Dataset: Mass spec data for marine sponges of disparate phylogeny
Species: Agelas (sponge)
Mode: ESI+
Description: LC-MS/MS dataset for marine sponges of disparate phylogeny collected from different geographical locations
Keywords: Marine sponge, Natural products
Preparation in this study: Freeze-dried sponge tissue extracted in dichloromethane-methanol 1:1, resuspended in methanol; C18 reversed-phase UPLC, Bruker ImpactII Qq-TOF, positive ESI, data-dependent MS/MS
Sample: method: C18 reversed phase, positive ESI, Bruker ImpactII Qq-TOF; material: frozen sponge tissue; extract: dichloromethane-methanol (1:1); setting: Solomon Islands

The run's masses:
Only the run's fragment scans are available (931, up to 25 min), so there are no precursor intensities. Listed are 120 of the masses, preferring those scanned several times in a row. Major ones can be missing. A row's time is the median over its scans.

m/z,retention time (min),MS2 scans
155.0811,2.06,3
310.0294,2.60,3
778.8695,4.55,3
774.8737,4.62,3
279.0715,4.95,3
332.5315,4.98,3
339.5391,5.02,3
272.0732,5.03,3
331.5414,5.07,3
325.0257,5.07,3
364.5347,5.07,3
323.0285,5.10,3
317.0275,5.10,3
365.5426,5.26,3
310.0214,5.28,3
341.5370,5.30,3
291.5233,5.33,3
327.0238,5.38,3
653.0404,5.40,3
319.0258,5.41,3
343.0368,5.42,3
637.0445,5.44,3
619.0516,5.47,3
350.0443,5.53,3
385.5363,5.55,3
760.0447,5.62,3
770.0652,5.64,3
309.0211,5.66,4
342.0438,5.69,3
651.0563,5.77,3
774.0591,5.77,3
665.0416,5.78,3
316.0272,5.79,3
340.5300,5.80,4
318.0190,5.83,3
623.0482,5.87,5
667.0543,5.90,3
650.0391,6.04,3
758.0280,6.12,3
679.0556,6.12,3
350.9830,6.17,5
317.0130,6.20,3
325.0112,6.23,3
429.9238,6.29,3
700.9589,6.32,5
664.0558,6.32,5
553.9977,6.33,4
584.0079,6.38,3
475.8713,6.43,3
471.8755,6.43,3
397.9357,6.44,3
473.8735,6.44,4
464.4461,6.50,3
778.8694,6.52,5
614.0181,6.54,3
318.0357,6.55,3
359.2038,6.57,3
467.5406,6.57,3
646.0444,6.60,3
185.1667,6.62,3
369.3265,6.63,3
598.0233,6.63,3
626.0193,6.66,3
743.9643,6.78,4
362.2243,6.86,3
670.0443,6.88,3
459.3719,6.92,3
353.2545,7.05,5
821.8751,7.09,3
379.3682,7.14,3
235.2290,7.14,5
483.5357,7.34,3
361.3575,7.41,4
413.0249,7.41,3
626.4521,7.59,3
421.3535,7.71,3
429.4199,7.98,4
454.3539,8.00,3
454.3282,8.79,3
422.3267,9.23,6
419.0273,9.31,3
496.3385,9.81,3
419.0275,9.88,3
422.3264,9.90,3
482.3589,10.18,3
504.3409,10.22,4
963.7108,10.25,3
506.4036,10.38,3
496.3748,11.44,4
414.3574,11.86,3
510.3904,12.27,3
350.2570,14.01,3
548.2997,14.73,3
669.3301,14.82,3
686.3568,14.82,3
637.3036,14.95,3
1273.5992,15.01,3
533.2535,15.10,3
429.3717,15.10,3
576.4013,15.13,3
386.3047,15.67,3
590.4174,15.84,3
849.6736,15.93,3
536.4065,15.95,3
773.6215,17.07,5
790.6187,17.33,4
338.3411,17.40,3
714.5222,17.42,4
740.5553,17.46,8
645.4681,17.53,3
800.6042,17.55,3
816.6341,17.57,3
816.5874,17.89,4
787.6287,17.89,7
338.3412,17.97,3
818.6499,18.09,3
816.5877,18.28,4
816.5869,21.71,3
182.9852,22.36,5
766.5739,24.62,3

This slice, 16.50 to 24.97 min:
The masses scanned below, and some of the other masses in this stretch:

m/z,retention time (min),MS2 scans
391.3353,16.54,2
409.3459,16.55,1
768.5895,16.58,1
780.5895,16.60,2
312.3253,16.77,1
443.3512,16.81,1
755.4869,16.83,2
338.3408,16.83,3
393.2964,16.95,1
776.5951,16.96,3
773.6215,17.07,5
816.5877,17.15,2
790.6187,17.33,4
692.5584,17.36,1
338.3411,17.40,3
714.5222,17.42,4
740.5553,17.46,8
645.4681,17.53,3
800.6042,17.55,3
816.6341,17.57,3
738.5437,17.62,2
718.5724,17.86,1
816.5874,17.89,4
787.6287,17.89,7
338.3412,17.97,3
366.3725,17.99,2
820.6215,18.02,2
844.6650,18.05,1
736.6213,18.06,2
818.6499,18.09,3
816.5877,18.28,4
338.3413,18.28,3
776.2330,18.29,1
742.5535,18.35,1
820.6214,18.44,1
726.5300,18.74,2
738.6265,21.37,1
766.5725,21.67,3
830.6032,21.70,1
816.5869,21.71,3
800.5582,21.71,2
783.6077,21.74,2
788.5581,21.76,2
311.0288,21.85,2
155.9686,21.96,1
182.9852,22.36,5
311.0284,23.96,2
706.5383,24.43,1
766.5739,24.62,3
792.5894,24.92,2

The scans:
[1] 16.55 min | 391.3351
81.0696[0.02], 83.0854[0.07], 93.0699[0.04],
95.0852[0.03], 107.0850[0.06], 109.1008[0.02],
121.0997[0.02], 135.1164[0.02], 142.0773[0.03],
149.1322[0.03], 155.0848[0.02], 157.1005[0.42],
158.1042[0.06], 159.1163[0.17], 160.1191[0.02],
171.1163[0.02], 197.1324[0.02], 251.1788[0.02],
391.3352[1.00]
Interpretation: Composition C29H43+; not identified further. This ion alone may not settle the call. Confidence 0.97.

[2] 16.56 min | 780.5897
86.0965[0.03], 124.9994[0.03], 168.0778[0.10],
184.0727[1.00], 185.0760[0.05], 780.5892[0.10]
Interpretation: Composition C45H83NO7P+; not identified further. Confidence 0.99. Likely class: Glycerophospholipids.

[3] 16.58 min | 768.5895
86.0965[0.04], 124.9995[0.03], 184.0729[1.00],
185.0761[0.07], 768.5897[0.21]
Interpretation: Lipid: PC O-36:4 (C44H82NO7P, [M+H]+).

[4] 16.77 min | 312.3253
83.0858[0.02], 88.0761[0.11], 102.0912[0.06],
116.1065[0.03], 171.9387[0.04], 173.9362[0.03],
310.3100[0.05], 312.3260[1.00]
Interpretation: C20H42NO+; most likely C20H41NO as [M+H]+. No structure assigned. Confidence 0.96.
Possible structures for C20H41NO [M+H]+ (probability): Icosanamide, CCCCCCCCCCCCCCCCCCCC(N)=O 0.38; 4-hexadecylmorpholine, CCCCCCCCCCCCCCCCN1CCOCC1 0.09; something else 0.53

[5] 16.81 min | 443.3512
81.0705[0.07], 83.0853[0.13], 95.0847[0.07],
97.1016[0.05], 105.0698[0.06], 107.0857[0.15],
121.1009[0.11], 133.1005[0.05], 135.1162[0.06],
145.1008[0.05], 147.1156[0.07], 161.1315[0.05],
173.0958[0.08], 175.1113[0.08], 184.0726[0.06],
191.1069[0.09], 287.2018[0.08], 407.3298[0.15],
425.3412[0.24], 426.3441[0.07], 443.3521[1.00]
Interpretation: Composition C29H47O3+; not identified further. Confidence 0.99. Likely class: Steroids and steroid derivatives.

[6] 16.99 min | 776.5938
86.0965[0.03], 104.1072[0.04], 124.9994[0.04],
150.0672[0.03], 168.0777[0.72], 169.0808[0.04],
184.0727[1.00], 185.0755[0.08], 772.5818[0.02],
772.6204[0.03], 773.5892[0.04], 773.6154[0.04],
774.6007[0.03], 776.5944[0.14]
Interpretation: Best ion formula, uncertain: C46H83NO6P+. This ion alone may not settle the call. Confidence 0.64.

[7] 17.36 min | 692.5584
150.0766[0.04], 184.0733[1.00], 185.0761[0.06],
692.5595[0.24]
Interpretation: Likely the lipid LPC 30:0 (C38H78NO7P, [M+H]+). Confidence 0.82.

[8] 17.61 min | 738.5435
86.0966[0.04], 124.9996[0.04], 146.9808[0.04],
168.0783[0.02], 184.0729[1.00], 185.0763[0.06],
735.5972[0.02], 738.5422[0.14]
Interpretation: C42H77NO7P+; most likely C42H76NO7P as [M+H]+. No structure assigned. Confidence 0.96. Likely class: Glycerophospholipids.

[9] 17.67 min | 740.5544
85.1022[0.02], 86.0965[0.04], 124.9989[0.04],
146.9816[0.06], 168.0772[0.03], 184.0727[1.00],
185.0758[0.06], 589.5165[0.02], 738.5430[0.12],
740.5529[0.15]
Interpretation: Composition C40H80NNaO7P+; not identified further. Confidence 0.95. Likely class: Glycerophospholipids. This ion alone may not settle the call.

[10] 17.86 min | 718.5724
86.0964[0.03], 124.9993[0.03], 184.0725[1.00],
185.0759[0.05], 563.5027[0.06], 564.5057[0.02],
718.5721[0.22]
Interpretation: Level 3: PC O-32:1 | C40H80NO7P | [M+H]+.

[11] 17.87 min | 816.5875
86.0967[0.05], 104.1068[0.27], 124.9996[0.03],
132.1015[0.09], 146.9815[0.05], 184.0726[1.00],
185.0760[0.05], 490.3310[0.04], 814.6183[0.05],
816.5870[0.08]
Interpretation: Best ion formula, uncertain: C46H84NNaO7P+. Confidence 0.57. Likely class: Glycerophospholipids.

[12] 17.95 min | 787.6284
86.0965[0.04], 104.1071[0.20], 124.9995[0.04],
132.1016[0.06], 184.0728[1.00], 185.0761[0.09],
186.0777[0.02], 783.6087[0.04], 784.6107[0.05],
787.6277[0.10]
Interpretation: Best ion formula, uncertain: C44H88N2O7P+. Confidence 0.58.

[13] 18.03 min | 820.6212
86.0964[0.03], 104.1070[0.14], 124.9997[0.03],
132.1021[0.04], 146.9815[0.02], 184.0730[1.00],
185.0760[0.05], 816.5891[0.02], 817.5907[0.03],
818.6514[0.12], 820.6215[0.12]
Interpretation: C48H87NO7P+; most likely C48H86NO7P as [M+H]+. No structure assigned. Confidence 0.83. Likely class: Glycerophospholipids.

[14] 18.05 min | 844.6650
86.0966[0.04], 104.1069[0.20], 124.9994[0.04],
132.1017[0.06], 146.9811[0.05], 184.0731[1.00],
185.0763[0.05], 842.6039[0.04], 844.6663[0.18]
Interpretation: By mass alone: 132.1017 C6H14NO2+, 104.1069 C5H14NO+. Possible markers: 104.1069 (choline).

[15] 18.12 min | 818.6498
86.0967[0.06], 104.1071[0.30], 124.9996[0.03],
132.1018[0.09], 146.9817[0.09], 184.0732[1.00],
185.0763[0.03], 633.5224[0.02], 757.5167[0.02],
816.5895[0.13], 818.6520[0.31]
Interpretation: By mass alone: 132.1018 C6H14NO2+, 104.1071 C5H14NO+, 86.0967 C5H12N+. Possible markers: 104.1071 (choline).

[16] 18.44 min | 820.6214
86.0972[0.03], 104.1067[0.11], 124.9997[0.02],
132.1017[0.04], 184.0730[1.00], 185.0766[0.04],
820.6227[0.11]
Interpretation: ether phosphatidylcholine; PC O-40:6; C48H86NO7P; [M+H]+.

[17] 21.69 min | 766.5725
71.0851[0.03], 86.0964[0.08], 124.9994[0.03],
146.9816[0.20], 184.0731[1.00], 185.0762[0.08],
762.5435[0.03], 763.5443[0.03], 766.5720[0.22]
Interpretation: Composition C44H81NO7P+; not identified further. Confidence 1.00. Likely class: Glycerophospholipids.

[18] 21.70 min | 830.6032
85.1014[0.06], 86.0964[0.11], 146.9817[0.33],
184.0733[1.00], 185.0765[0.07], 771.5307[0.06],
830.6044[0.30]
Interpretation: Best ion formula, uncertain: C47H86NNaO7P+. This ion alone may not settle the call. Confidence 0.53.

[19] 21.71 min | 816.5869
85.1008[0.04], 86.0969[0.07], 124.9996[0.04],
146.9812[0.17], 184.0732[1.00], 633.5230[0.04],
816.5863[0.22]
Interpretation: Best ion formula, uncertain: C46H84NNaO7P+. Confidence 0.57. Likely class: Glycerophospholipids.

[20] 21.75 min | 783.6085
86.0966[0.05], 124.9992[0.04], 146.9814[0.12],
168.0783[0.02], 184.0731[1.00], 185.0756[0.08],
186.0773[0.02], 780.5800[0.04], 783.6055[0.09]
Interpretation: Best ion formula, uncertain: C45H85NO7P+. What was isolated is the M+1 isotope of that ion. Confidence 0.72.

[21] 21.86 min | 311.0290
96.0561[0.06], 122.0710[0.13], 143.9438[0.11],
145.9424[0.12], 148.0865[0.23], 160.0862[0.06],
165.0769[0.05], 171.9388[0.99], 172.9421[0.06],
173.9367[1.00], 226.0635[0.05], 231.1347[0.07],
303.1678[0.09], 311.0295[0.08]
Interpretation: Unknown.

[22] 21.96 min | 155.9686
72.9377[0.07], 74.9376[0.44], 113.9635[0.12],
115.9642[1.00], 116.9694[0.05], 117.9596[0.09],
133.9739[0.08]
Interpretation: Reads as inorganic or metal-containing ion. Confidence 0.65.

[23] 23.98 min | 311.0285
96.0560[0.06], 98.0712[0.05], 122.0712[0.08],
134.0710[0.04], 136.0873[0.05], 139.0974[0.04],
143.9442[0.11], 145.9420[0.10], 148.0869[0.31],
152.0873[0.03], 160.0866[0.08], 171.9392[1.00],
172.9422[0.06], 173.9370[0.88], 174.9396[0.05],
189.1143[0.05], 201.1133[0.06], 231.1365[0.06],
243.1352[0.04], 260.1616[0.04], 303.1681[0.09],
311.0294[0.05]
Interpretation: By mass alone: 98.0712 C4H8N3+.

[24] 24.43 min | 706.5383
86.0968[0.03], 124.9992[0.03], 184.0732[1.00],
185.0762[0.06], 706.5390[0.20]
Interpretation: C38H77NO8P+; most likely C38H76NO8P as [M+H]+. No structure assigned. Confidence 1.00. Likely class: Glycerophospholipids.

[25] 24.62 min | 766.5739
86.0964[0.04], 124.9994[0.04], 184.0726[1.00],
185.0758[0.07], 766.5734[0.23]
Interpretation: ether phosphatidylcholine; PC O-36:5; C44H80NO7P; [M+H]+. Only the total of carbons and double bonds is known.

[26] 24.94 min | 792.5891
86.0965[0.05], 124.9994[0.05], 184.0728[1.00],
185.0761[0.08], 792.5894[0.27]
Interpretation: Lipid: PC O-38:6 (C46H82NO7P, [M+H]+).

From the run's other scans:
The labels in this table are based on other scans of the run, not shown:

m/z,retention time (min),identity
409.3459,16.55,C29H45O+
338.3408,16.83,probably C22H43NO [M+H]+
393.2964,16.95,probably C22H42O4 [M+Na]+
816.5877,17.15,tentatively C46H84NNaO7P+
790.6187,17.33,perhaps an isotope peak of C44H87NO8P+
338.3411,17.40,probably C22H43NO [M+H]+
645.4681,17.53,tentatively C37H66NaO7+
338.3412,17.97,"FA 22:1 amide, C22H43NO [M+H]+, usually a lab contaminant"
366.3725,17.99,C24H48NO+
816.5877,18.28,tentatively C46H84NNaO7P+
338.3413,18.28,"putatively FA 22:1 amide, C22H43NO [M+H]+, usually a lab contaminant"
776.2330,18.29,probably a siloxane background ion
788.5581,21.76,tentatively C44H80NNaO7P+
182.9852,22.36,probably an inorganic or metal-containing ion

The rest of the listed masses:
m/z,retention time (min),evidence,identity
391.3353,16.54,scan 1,probably C29H43+
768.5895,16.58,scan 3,"PC O-36:4, C44H82NO7P [M+H]+"
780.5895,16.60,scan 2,C45H83NO7P+
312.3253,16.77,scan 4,probably C20H41NO [M+H]+
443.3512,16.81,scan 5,C29H47O3+
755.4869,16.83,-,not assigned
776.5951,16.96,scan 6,tentatively C46H83NO6P+
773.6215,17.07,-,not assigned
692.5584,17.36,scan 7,"likely LPC 30:0, C38H78NO7P [M+H]+"
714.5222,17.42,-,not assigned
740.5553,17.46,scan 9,probably C40H80NNaO7P+
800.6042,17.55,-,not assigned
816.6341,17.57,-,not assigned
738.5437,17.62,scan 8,probably C42H76NO7P [M+H]+
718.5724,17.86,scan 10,"PC O-32:1, C40H80NO7P [M+H]+"
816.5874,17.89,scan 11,tentatively C46H84NNaO7P+
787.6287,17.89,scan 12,tentatively C44H88N2O7P+
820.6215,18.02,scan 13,probably C48H86NO7P [M+H]+
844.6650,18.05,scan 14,not assigned
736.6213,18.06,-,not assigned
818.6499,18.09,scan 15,not assigned
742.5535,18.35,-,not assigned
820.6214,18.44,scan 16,"PC O-40:6, C48H86NO7P [M+H]+"
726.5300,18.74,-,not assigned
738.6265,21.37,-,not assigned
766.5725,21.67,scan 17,C44H81NO7P+
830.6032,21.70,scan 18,tentatively C47H86NNaO7P+
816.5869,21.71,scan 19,tentatively C46H84NNaO7P+
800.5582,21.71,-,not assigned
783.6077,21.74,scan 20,perhaps an isotope peak of C45H85NO7P+
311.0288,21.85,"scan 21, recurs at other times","not assigned (perhaps background, or a peak's tail)"
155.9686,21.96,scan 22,probably an inorganic or metal-containing ion
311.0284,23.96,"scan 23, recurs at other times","not assigned (perhaps background, or a peak's tail)"
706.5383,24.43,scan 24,probably C38H76NO8P [M+H]+
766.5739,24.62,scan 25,"PC O-36:5, C44H80NO7P [M+H]+"
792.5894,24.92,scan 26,"PC O-38:6, C46H82NO7P [M+H]+"